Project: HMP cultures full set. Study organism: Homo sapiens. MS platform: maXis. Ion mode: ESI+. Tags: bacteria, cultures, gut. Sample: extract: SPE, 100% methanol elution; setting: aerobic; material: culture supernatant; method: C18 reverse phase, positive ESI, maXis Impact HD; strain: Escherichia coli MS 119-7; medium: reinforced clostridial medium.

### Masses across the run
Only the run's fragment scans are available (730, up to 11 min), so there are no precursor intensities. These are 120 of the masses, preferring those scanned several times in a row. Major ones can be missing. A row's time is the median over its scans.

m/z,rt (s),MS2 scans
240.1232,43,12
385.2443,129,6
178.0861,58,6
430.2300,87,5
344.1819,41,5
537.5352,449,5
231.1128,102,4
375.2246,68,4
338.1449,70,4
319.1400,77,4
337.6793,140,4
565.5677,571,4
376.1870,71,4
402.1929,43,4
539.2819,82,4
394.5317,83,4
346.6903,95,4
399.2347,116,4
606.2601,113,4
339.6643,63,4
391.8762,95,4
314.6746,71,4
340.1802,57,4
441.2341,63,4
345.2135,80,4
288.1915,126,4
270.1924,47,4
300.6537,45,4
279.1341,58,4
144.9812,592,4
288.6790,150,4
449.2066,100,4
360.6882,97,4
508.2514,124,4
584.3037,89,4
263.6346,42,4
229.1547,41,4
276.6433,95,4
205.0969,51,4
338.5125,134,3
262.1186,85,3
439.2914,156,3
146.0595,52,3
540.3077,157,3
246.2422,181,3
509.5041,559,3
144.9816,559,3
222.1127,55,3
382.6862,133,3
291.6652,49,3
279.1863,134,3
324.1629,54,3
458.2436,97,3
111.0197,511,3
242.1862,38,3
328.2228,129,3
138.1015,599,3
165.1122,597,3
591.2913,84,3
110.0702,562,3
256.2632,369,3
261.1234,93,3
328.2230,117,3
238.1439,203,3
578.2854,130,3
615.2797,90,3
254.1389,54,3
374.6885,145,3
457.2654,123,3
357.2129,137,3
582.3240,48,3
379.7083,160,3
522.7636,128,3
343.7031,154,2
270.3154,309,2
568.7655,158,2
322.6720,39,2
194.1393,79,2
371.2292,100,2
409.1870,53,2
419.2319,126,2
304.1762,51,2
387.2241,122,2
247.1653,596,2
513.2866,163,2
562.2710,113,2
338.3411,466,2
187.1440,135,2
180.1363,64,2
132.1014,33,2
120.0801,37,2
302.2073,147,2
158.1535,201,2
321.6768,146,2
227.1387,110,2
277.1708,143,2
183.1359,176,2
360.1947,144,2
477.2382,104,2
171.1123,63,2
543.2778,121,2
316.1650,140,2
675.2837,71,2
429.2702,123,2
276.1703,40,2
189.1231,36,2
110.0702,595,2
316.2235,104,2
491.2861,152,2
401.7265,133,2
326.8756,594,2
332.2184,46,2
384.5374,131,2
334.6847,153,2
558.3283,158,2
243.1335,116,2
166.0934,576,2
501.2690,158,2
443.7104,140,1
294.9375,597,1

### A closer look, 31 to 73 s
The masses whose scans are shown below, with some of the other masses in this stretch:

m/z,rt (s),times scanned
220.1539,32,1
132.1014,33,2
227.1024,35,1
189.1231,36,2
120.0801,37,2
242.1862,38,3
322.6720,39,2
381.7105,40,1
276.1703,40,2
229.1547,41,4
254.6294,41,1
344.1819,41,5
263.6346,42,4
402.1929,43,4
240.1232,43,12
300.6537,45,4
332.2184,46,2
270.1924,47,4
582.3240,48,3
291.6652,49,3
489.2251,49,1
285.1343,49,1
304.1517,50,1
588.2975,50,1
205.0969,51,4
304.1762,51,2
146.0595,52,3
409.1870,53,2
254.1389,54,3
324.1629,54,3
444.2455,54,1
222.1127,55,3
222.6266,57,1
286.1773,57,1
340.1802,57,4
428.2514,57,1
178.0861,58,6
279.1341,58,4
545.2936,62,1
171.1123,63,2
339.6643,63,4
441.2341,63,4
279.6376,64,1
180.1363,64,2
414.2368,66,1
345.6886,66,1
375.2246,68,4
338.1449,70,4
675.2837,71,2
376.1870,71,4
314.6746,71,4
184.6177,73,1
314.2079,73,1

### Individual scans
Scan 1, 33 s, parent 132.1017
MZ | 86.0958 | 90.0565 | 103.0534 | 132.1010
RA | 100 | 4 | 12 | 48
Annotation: Composition C6H14NO2+; not identified further. Likely class: Carboxylic acids and derivatives. May be an in-source fragment.
Fragment ions: 86.0958 C5H12N+ (loss of CH2O2); 132.1010 C6H14NO2+ (precursor)

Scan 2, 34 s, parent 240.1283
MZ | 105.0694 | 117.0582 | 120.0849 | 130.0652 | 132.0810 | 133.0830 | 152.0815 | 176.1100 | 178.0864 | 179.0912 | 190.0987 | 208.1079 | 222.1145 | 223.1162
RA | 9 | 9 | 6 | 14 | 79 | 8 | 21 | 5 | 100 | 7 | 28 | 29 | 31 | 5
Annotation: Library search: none. No formula scored well. By mass alone: 132.0810 C9H10N+.

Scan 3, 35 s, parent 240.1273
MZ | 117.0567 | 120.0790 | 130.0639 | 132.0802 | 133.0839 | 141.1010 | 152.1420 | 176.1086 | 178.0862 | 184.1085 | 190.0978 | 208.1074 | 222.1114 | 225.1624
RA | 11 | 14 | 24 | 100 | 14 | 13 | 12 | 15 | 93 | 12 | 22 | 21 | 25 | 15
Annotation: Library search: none. No formula scored well. By mass alone: 132.0802 C9H10N+.

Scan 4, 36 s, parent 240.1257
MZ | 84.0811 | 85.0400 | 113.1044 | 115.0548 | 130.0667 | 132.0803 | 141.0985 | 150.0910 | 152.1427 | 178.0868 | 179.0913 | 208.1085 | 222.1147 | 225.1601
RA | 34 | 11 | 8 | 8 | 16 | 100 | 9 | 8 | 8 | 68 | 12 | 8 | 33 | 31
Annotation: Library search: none. No formula scored well. Neutral losses: H2O to 222.1147. By mass alone: 152.1427 C10H18N+, 132.0803 C9H10N+, 84.0811 C5H10N+.

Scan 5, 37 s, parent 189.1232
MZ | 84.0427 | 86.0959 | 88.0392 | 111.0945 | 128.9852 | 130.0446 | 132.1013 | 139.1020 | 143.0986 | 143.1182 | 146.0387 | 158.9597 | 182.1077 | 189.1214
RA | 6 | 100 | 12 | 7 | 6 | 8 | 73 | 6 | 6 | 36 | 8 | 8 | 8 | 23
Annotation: C8H17N2O3+; most likely C8H16N2O3 as [M+H]+. No structure assigned. Likely class: Carboxylic acids and derivatives.
Fragment ions: 86.0959 C5H12N+; 88.0392 C3H6NO2+; 132.1013 C6H14NO2+ (loss of C2H3NO); 143.1182 C7H15N2O+ (loss of CH2O2); 189.1214 C8H17N2O3+ (precursor)
Structure candidates for C8H16N2O3 [M+H]+, most likely first: Gly-Ile, CCC(C)C(NC(=O)CN)C(=O)O: 15%; Gly-Leu, CC(C)CC(NC(=O)CN)C(=O)O: 12%; not listed: 73%

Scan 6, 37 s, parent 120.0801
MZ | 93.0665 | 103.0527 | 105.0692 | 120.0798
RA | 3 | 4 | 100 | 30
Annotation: Composition C8H10N+; not identified further.

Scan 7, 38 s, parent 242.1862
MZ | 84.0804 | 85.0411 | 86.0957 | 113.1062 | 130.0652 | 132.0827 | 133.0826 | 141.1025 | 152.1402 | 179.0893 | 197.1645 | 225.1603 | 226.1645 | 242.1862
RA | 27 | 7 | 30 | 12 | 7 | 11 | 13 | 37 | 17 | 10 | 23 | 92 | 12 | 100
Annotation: C12H24N3O2+; most likely C12H23N3O2 as [M+H]+. No structure assigned.
Fragment ions: 84.0804 C5H10N+; 86.0957 C5H12N+; 113.1062 C6H13N2+; 130.0652 C9H8N+; 141.1025 C7H13N2O+; 197.1645 C11H21N2O+ (loss of CH3NO); 225.1603 C12H21N2O2+ (loss of NH3); 242.1862 C12H24N3O2+ (precursor)
Structure candidates for C12H23N3O2 [M+H]+, most likely first: 3-(4-aminobutyl)-6-(2-methylpropyl)piperazine-2,5-dione, CC(C)CC1NC(=O)C(CCCCN)NC1=O: 40%; 3-(4-aminobutyl)-6-[(2S)-butan-2-yl]piperazine-2,5-dione, CCC(C)C1NC(=O)C(CCCCN)NC1=O (in silico): 10%; not listed: 50%

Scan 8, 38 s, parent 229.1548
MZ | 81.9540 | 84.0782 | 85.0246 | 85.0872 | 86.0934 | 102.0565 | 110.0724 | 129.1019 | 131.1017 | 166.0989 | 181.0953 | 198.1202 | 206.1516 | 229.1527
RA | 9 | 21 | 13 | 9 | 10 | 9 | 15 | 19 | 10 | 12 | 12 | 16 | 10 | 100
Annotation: Composition C11H21N2O3+; not identified further. This scan alone may not settle the call.

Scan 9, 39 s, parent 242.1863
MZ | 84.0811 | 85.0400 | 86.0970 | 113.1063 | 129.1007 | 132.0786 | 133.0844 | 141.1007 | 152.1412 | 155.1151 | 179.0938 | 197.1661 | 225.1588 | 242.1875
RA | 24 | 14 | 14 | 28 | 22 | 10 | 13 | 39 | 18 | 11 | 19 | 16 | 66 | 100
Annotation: C12H24N3O2+; most likely C12H23N3O2 as [M+H]+. No structure assigned.
Fragment ions: 84.0811 C5H10N+; 85.0400 C3H5N2O+; 86.0970 C5H12N+; 113.1063 C6H13N2+; 129.1007 C6H13N2O+; 141.1007 C7H13N2O+; 225.1588 C12H21N2O2+ (loss of NH3); 242.1875 C12H24N3O2+ (precursor)
Structure candidates for C12H23N3O2 [M+H]+, most likely first: 3-(4-aminobutyl)-6-(2-methylpropyl)piperazine-2,5-dione, CC(C)CC1NC(=O)C(CCCCN)NC1=O: 27%; 3-(4-aminobutyl)-6-[(2S)-butan-2-yl]piperazine-2,5-dione, CCC(C)C1NC(=O)C(CCCCN)NC1=O (in silico): 8%; not listed: 65%

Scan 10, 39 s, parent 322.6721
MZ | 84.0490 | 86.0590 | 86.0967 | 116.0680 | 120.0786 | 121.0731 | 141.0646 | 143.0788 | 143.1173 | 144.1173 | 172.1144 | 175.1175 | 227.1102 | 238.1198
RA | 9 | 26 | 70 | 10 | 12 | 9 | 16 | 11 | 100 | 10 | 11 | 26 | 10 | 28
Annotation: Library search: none. No formula scored well. By mass alone: 86.0967 C5H12N+, 86.0590 C4H8NO+.

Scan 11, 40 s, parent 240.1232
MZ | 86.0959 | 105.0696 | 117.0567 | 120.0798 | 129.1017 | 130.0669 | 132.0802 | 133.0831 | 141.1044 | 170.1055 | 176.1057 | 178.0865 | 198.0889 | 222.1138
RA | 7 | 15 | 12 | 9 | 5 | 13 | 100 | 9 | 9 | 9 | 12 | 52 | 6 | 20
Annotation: Tentatively CC(NC(Cc1ccccc1)C(=O)O)C(O)O or a related isomer (C12H17NO4, [M+H]+). Likely class: Carboxylic acids and derivatives.
Fragment ions: 86.0959 C5H12N+; 105.0696 C8H9+; 117.0567 C8H7N+•; 120.0798 C8H10N+; 132.0802 C9H10N+; 176.1057 C11H14NO+ (loss of CH2O2 + H2O); 178.0865 C10H12NO2+ (loss of C2H6O2)
Structure candidates for C12H17NO4 [M+H]+, most likely first: CC(NC(Cc1ccccc1)C(=O)O)C(O)O: 49%; 2-(2,3-dihydroxypropylamino)-3-phenylpropanoic acid, O=C(O)C(Cc1ccccc1)NCC(O)CO: 10%; 3-hydroxy-2-[(2-hydroxy-2-phenylethyl)amino]butanoic acid, CC(O)C(NCC(O)c1ccccc1)C(=O)O: 8%; not listed: 33%

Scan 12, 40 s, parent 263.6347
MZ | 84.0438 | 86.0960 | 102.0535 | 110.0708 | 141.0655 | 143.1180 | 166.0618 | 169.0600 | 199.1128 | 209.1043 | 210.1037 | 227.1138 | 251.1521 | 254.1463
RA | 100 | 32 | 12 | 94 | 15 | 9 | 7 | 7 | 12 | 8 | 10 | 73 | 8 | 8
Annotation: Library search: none. No formula scored well.

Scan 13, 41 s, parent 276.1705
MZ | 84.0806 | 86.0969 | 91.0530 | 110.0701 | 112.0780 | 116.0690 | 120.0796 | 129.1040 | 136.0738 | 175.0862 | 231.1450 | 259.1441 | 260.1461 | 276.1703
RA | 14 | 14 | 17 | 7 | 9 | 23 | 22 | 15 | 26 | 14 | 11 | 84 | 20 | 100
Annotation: Composition C15H22N3O2+; not identified further. Likely class: Carboxylic acids and derivatives.
Fragment ions: 84.0806 C5H10N+; 86.0969 C5H12N+; 91.0530 C7H7+; 110.0701 C5H8N3+; 120.0796 C8H10N+; 175.0862 C10H11N2O+; 259.1441 C15H19N2O2+ (loss of NH3)
Structure candidates for C15H21N3O2 [M+H]+, most likely first: 3-(4-aminobutyl)-6-benzylpiperazine-2,5-dione, NCCCCC1NC(=O)C(Cc2ccccc2)NC1=O: 21%; CC(C)C1(C)N=C(C(N)Cc2ccc(O)cc2)NC1=O: 6%; not listed: 73%

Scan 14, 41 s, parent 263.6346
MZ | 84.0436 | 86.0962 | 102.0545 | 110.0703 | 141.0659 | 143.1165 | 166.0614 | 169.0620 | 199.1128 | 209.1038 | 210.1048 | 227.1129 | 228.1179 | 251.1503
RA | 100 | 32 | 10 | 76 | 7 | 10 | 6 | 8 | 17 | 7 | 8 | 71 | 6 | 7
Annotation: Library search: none. No formula scored well.

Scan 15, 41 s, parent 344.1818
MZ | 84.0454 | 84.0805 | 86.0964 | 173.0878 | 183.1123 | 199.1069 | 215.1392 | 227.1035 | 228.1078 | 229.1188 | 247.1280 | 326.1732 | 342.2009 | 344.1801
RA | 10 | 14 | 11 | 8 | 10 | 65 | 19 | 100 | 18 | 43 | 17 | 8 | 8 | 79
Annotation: Tentatively Pro-Glu-Val, CC(C)C(NC(=O)C(CCC(=O)O)NC(=O)C1CCCN1)C(=O)O or a related isomer (C15H25N3O6, [M+H]+). Likely class: Carboxylic acids and derivatives.
Fragment ions: 84.0805 C5H10N+; 86.0964 C5H12N+; 183.1123 C9H15N2O2+; 199.1069 C9H15N2O3+; 215.1392 C10H19N2O3+; 227.1035 C10H15N2O4+; 229.1188 C10H17N2O4+; 247.1280 C10H19N2O5+ (loss of C5H7NO); 344.1801 C15H26N3O6+ (precursor)

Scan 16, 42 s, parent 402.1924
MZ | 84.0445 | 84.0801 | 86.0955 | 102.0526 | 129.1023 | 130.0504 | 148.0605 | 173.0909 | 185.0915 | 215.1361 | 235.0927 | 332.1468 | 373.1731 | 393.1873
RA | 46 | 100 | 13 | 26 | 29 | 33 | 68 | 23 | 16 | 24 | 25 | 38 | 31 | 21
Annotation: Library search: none. No formula scored well. By mass alone: 86.0955 C5H12N+, 84.0801 C5H10N+, 84.0445 C4H6NO+.

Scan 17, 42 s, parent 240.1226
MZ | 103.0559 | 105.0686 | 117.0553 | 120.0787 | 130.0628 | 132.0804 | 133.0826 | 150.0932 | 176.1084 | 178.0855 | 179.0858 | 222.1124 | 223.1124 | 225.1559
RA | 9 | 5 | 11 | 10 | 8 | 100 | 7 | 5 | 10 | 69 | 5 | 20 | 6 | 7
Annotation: Tentatively CC(NC(Cc1ccccc1)C(=O)O)C(O)O or a related isomer (C12H17NO4, [M+H]+). Likely class: Carboxylic acids and derivatives.
Fragment ions: 105.0686 C8H9+; 117.0553 C5H9O3+; 132.0804 C9H10N+; 178.0855 C10H12NO2+ (loss of C2H6O2); 222.1124 C12H16NO3+ (loss of H2O)
Structure candidates for C12H17NO4 [M+H]+, most likely first: CC(NC(Cc1ccccc1)C(=O)O)C(O)O: 49%; 2-(2,3-dihydroxypropylamino)-3-phenylpropanoic acid, O=C(O)C(Cc1ccccc1)NCC(O)CO: 10%; 3-hydroxy-2-[(2-hydroxy-2-phenylethyl)amino]butanoic acid, CC(O)C(NCC(O)c1ccccc1)C(=O)O: 8%; not listed: 33%

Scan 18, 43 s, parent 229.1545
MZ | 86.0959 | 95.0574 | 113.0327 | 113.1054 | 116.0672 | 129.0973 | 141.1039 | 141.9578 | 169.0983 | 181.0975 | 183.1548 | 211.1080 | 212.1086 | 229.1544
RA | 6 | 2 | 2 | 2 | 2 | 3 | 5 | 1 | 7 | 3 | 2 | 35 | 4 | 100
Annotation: Composition C11H21N2O3+; not identified further. This scan alone may not settle the call.

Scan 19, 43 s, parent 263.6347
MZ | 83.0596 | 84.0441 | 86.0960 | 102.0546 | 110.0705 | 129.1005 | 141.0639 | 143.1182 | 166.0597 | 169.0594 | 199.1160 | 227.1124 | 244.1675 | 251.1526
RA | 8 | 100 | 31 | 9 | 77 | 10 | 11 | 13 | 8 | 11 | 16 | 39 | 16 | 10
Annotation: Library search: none. No formula scored well.

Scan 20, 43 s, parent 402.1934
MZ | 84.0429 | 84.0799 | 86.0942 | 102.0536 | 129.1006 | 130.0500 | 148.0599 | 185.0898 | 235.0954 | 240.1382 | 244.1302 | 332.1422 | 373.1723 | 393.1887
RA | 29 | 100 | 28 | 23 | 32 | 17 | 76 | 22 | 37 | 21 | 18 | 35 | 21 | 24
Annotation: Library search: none. No formula scored well. Neutral losses: C6H10O5 to 240.1382. By mass alone: 130.0500 C5H8NO3+, 102.0536 C4H8NO2+, 84.0799 C5H10N+.

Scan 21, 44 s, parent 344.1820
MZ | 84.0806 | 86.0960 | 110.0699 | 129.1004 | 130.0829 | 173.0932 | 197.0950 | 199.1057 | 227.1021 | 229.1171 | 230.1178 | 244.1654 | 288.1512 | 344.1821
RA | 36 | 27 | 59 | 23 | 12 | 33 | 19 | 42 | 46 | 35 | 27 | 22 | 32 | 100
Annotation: C15H26N3O6+; most likely C15H25N3O6 as [M+H]+. No structure assigned.
Fragment ions: 84.0806 C5H10N+; 86.0960 C5H12N+; 110.0699 C5H8N3+; 173.0932 C10H11N3+•; 197.0950 C14H13O+; 199.1057 C9H15N2O3+; 227.1021 C10H15N2O4+; 229.1171 C10H17N2O4+; 230.1178 C14H16NO2+; 244.1654 C11H22N3O3+; 344.1821 C15H26N3O6+ (precursor)

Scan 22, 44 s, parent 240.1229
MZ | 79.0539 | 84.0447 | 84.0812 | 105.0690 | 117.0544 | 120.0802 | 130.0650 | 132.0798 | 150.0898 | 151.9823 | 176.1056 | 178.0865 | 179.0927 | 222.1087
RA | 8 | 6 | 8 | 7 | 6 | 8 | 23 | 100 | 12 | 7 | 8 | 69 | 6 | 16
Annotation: Tentatively CC(NC(Cc1ccccc1)C(=O)O)C(O)O or a related isomer (C12H17NO4, [M+H]+). Likely class: Carboxylic acids and derivatives.
Fragment ions: 79.0539 C6H7+; 84.0447 C4H6NO+; 84.0812 C5H10N+; 105.0690 C8H9+; 117.0544 C5H9O3+; 120.0802 C8H10N+; 130.0650 C9H8N+; 132.0798 C9H10N+; 150.0898 C9H12NO+ (loss of C3H6O3); 176.1056 C11H14NO+ (loss of CH2O2 + H2O); 178.0865 C10H12NO2+ (loss of C2H6O2)
Structure candidates for C12H17NO4 [M+H]+, most likely first: CC(NC(Cc1ccccc1)C(=O)O)C(O)O: 48%; 2-(2,3-dihydroxypropylamino)-3-phenylpropanoic acid, O=C(O)C(Cc1ccccc1)NCC(O)CO: 10%; 3-hydroxy-2-[(2-hydroxy-2-phenylethyl)amino]butanoic acid, CC(O)C(NCC(O)c1ccccc1)C(=O)O: 8%; not listed: 34%

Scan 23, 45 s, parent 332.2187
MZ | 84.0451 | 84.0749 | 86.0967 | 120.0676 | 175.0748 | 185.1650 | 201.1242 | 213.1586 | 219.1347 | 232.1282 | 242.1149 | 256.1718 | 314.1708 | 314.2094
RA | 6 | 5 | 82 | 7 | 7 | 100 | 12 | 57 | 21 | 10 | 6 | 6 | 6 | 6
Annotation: C15H30N3O5+; most likely C15H29N3O5 as [M+H]+. No structure assigned. Likely class: Polypeptides.
Fragment ions: 84.0451 C4H6NO+; 86.0967 C5H12N+; 175.0748 C11H11O2+; 185.1650 C10H21N2O+; 201.1242 C9H17N2O3+; 213.1586 C11H21N2O2+; 219.1347 C9H19N2O4+; 232.1282 C9H18N3O4+
Structure candidates for C15H29N3O5 [M+H]+, most likely first: Ile-Val-Thr, CCC(C)C(N)C(=O)NC(C(=O)NC(C(=O)O)C(C)O)C(C)C: 26%; Leu-Val-Thr, CC(C)CC(N)C(=O)NC(C(=O)NC(C(=O)O)C(C)O)C(C)C: 21%; not listed: 53%

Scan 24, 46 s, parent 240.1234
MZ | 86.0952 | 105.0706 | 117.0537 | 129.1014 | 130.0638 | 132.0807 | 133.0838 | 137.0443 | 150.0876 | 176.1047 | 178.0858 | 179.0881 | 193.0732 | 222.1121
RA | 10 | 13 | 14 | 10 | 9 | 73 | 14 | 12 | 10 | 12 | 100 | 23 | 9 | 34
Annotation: C12H18NO4+; most likely C12H17NO4 as [M+H]+. No structure assigned.
Fragment ions: 86.0952 C5H12N+; 105.0706 C8H9+; 117.0537 C5H9O3+; 130.0638 C9H8N+; 132.0807 C9H10N+; 178.0858 C10H12NO2+ (loss of C2H6O2); 222.1121 C12H16NO3+ (loss of H2O)

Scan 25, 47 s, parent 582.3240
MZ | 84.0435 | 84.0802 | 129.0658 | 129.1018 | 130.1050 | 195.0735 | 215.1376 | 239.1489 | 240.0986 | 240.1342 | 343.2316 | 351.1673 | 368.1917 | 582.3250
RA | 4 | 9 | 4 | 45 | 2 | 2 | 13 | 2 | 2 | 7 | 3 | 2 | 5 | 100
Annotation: C26H44N7O8+; most likely C26H43N7O8 as [M+H]+. No structure assigned. Likely class: Polypeptides.
Fragment ions: 84.0435 C4H6NO+; 84.0802 C5H10N+; 129.0658 C5H9N2O2+; 129.1018 C6H13N2O+; 215.1376 C10H19N2O3+; 240.1342 C11H18N3O3+; 351.1673 C16H23N4O5+; 368.1917 C16H26N5O5+; 582.3250 C26H44N7O8+ (precursor)

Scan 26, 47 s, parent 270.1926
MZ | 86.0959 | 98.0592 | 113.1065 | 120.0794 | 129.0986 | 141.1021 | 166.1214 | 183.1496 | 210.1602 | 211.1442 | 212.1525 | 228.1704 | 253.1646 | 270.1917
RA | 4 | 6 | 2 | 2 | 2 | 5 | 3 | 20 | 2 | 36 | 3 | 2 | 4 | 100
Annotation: C12H24N5O2+; most likely C12H23N5O2 as [M+H]+. No structure assigned. Likely class: Carboxylic acids and derivatives.
Fragment ions: 86.0959 C5H12N+; 98.0592 C5H8NO+; 113.1065 C6H13N2+; 120.0794 C8H10N+; 141.1021 C7H13N2O+; 166.1214 C10H16NO+; 183.1496 C10H19N2O+ (loss of C2H5N3O); 210.1602 C11H20N3O+ (loss of CH4N2O); 211.1442 C11H19N2O2+ (loss of CH5N3); 228.1704 C11H22N3O2+ (loss of CH2N2); 253.1646 C12H21N4O2+ (loss of NH3); 270.1917 C12H24N5O2+ (precursor)
Structure candidates for C12H23N5O2 [M+H]+, most likely first: cyclo(L-Leu-Arg), CC(C)CC1NC(=O)C(CCCNC(=N)N)NC1=O: 44%; CCC(C)C1NC(=O)C(CCCNC(=N)N)NC1=O (in silico): 7%; not listed: 49%

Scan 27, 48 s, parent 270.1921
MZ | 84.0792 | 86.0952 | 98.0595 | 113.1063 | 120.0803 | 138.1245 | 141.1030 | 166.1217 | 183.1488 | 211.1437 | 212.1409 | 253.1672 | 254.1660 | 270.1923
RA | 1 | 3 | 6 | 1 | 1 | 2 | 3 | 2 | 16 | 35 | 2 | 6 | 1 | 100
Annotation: C12H24N5O2+; most likely C12H23N5O2 as [M+H]+. No structure assigned. Likely class: Carboxylic acids and derivatives.
Fragment ions: 86.0952 C5H12N+; 98.0595 C5H8NO+; 141.1030 C7H13N2O+; 166.1217 C10H16NO+; 183.1488 C10H19N2O+ (loss of C2H5N3O); 211.1437 C11H19N2O2+ (loss of CH5N3); 270.1923 C12H24N5O2+ (precursor)
Structure candidates for C12H23N5O2 [M+H]+, most likely first: cyclo(L-Leu-Arg), CC(C)CC1NC(=O)C(CCCNC(=N)N)NC1=O: 44%; CCC(C)C1NC(=O)C(CCCNC(=N)N)NC1=O (in silico): 7%; not listed: 49%

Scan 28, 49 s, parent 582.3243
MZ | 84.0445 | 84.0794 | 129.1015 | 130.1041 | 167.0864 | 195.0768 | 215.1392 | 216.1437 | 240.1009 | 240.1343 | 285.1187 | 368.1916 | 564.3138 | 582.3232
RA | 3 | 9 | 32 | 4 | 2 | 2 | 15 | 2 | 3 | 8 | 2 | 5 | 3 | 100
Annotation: C26H44N7O8+; most likely C26H43N7O8 as [M+H]+. No structure assigned. Likely class: Polypeptides.
Fragment ions: 84.0445 C4H6NO+; 84.0794 C5H10N+; 129.1015 C6H13N2O+; 195.0768 C9H11N2O3+; 215.1392 C10H19N2O3+; 240.1009 C15H14NO2+; 240.1343 C11H18N3O3+; 285.1187 C11H17N4O5+; 368.1916 C16H26N5O5+; 564.3138 C26H42N7O7+ (loss of H2O); 582.3232 C26H44N7O8+ (precursor)

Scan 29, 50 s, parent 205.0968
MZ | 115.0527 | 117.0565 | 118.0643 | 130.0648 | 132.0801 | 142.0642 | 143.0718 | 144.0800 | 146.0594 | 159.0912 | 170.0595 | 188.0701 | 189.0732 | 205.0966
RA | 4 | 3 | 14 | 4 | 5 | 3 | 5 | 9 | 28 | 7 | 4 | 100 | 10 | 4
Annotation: Level 2: Tryptophan | C11H12N2O2 | [M+H]+ | c1[nH]c2ccccc2c1CC(N)C(=O)O Could also be O=C(O)CNCc1c[nH]c2ccccc12. Belongs to Organoheterocyclic compounds / Indoles and derivatives.
Fragment ions: 115.0527 C9H7+ (loss of C2H6N2O2); 118.0643 C8H8N+ (loss of C3H5NO2); 130.0648 C9H8N+ (loss of C2H5NO2); 132.0801 C9H10N+ (loss of C2H3NO2); 142.0642 C10H8N+ (loss of CH5NO2); 144.0800 C10H10N+ (loss of CH3NO2); 146.0594 C9H8NO+ (loss of C2H5NO); 159.0912 C10H11N2+ (loss of CH2O2); 170.0595 C11H8NO+ (loss of H2O + NH3); 188.0701 C11H10NO2+ (loss of NH3); 205.0966 C11H13N2O2+ (precursor)

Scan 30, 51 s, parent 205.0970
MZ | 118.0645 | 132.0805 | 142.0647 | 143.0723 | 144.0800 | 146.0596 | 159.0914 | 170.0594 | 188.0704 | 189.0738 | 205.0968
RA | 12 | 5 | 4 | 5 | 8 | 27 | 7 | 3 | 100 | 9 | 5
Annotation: C11H12N2O2, seen as [M+H]+. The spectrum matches Tryptophan, NC(Cc1c[nH]c2ccccc12)C(=O)O (MSI level 2). The spectrum does not separate it from O=C(O)CNCc1c[nH]c2ccccc12. Compound class: Organoheterocyclic compounds > Indoles and derivatives.
Fragment ions: 118.0645 C8H8N+ (loss of C3H5NO2); 132.0805 C9H10N+ (loss of C2H3NO2); 142.0647 C10H8N+ (loss of CH5NO2); 144.0800 C10H10N+ (loss of CH3NO2); 146.0596 C9H8NO+ (loss of C2H5NO); 159.0914 C10H11N2+ (loss of CH2O2); 170.0594 C11H8NO+ (loss of H2O + NH3); 188.0704 C11H10NO2+ (loss of NH3); 205.0968 C11H13N2O2+ (precursor)

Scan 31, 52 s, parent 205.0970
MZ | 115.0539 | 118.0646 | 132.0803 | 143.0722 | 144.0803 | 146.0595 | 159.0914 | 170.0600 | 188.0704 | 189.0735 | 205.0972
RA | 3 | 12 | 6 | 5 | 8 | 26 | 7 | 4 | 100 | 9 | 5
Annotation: Neutral formula C11H12N2O2 ([M+H]+); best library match Tryptophan, SMILES NC(Cc1c[nH]c2ccccc12)C(=O)O. Could also be O=C(O)CNCc1c[nH]c2ccccc12. Compound class: Organoheterocyclic compounds / Indoles and derivatives.
Fragment ions: 115.0539 C9H7+ (loss of C2H6N2O2); 118.0646 C8H8N+ (loss of C3H5NO2); 132.0803 C9H10N+ (loss of C2H3NO2); 144.0803 C10H10N+ (loss of CH3NO2); 146.0595 C9H8NO+ (loss of C2H5NO); 159.0914 C10H11N2+ (loss of CH2O2); 170.0600 C11H8NO+ (loss of H2O + NH3); 188.0704 C11H10NO2+ (loss of NH3); 205.0972 C11H13N2O2+ (precursor)

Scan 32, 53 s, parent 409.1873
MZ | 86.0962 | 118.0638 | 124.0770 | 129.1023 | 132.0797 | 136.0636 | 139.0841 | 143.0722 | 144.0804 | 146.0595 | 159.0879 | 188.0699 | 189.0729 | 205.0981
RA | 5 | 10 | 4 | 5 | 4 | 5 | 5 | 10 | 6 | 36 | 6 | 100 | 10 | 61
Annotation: Elutes with scan 29, and the two masses fit one molecule, C11H12N2O2, as [M+H]+ there and [2M+H]+ here. So this ion is probably C22H25N4O4+.
Fragment ions: 86.0962 C5H12N+; 118.0638 C8H8N+; 129.1023 C6H13N2O+; 132.0797 C9H10N+; 144.0804 C10H10N+; 146.0595 C9H8NO+; 159.0879 C5H11N4O2+; 188.0699 C11H10NO2+; 205.0981 C11H13N2O2+

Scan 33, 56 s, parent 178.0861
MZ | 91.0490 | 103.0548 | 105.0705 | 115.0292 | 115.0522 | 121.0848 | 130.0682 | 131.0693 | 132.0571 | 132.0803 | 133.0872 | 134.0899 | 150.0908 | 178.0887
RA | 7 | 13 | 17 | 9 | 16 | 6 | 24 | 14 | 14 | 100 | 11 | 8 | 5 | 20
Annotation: Composition C10H12NO2+; not identified further. May be an in-source fragment.
Fragment ions: 103.0548 C8H7+ (loss of C2H5NO2); 105.0705 C8H9+ (loss of C2H3NO2); 132.0571 C9H8O+•; 132.0803 C9H10N+ (loss of CH2O2); 150.0908 C9H12NO+ (loss of CO)

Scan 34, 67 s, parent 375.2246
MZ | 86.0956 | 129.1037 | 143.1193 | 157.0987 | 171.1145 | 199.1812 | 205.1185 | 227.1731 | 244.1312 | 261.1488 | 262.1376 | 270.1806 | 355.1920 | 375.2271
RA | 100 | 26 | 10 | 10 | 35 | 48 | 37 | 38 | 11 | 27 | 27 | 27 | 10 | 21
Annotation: C16H31N4O6+; most likely C16H30N4O6 as [M+H]+. No structure assigned. Likely class: Polypeptides.
Fragment ions: 86.0956 C5H12N+; 199.1812 C11H23N2O+; 205.1185 C8H17N2O4+; 227.1731 C12H23N2O2+; 262.1376 C10H20N3O5+; 270.1806 C13H24N3O3+; 375.2271 C16H31N4O6+ (precursor)

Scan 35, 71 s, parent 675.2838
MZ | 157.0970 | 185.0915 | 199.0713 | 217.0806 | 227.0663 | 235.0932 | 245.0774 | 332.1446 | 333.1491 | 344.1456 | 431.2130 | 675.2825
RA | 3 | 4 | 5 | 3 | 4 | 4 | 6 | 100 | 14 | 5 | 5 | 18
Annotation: C27H43N6O14+; most likely C27H42N6O14 as [M+H]+. No structure assigned. Likely class: Polypeptides.
Fragment ions: 185.0915 C8H13N2O3+; 675.2825 C27H43N6O14+ (precursor)

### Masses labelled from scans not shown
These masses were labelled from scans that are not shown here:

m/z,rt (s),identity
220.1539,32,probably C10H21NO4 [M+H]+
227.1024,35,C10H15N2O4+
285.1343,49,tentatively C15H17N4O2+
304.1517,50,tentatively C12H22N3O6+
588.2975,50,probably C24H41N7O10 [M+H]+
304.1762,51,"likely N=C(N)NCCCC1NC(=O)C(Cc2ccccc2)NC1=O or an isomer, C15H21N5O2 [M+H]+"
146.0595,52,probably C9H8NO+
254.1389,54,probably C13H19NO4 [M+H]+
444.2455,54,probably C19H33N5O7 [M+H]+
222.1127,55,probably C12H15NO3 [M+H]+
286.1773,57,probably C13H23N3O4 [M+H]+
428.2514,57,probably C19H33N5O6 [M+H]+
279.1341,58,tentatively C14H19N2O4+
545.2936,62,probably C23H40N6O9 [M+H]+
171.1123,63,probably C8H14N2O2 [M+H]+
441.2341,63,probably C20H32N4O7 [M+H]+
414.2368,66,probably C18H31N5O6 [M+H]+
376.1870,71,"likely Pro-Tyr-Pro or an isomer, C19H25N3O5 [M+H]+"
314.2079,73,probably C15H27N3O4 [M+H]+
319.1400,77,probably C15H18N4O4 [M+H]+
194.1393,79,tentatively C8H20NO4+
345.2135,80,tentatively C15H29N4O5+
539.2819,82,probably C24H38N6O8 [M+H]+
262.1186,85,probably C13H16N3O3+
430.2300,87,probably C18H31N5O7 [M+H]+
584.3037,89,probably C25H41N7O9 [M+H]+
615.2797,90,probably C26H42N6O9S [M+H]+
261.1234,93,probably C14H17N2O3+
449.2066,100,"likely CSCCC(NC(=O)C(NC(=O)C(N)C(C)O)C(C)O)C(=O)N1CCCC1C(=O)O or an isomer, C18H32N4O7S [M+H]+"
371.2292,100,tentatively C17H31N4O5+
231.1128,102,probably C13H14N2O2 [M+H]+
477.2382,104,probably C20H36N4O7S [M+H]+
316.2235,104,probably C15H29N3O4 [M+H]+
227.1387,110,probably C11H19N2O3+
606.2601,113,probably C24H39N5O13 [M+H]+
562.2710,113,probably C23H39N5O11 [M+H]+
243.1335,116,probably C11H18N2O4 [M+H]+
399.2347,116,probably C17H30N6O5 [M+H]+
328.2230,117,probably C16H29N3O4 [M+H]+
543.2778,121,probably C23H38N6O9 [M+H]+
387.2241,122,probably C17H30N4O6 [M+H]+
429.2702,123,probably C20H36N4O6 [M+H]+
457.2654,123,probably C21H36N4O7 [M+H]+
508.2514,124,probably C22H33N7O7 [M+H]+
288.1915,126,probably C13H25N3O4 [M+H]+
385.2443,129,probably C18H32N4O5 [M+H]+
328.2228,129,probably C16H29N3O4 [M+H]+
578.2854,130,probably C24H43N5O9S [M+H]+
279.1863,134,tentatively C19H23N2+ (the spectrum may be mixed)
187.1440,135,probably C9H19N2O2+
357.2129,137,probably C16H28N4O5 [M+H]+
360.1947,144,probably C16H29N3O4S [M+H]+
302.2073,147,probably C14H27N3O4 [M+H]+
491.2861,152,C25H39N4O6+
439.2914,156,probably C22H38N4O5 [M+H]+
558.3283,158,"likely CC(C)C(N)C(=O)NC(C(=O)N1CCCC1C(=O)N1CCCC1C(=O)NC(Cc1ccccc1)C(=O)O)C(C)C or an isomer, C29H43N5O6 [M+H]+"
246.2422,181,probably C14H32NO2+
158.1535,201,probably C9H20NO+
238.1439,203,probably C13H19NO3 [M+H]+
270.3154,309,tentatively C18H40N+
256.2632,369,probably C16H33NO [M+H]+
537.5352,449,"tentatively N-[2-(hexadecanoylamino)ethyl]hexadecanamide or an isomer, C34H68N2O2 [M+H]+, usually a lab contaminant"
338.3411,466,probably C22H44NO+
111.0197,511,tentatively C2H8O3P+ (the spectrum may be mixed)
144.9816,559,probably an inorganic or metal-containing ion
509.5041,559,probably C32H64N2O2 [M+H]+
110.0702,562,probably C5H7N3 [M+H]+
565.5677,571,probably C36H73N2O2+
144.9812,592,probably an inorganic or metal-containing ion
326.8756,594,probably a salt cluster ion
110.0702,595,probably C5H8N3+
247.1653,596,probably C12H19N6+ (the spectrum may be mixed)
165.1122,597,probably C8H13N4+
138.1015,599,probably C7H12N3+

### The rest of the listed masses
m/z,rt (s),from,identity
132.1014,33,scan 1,C6H14NO2+
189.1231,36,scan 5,probably C8H16N2O3 [M+H]+
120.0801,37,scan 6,probably C8H10N+
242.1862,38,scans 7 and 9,probably C12H23N3O2 [M+H]+
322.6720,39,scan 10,not assigned
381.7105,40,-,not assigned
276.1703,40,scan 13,C15H22N3O2+
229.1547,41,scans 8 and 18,probably C11H21N2O3+
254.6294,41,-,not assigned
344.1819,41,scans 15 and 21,"tentatively Pro-Glu-Val or an isomer, C15H25N3O6 [M+H]+"
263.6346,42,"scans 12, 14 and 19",not assigned
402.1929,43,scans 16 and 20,not assigned
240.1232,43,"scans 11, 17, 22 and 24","tentatively CC(NC(Cc1ccccc1)C(=O)O)C(O)O or an isomer, C12H17NO4 [M+H]+"
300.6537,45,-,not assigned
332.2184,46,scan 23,probably C15H29N3O5 [M+H]+
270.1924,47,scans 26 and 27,probably C12H23N5O2 [M+H]+
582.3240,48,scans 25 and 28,probably C26H43N7O8 [M+H]+
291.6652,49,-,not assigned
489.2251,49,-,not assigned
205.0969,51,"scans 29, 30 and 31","putatively Tryptophan or an isomer, C11H12N2O2 [M+H]+"
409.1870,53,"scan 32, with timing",probably [2M+H]+ of the molecule that gives 205.0969 (putatively Tryptophan or an isomer)
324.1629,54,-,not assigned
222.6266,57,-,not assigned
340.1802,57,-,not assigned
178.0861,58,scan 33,C10H12NO2+
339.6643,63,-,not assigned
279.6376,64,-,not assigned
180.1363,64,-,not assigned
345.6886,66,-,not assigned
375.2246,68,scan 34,probably C16H30N4O6 [M+H]+
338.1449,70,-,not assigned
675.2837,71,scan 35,probably C27H42N6O14 [M+H]+
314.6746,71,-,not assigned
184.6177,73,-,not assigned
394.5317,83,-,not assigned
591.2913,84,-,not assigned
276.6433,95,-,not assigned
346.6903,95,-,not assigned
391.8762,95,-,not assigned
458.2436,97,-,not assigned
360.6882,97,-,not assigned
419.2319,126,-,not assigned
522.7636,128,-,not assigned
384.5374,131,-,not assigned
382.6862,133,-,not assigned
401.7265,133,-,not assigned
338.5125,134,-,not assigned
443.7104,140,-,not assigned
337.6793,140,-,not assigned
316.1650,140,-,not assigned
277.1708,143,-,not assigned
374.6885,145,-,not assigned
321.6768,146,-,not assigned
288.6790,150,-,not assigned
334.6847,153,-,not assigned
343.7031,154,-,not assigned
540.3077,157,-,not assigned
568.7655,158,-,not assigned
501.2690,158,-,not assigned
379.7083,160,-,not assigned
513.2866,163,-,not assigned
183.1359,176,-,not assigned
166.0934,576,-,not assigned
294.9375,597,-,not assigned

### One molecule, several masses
- At 51 s, 2 masses probably come from one molecule, putatively Tryptophan or an isomer (C11H12N2O2): 205.0969 [M+H]+ and 409.1870 [2M+H]+.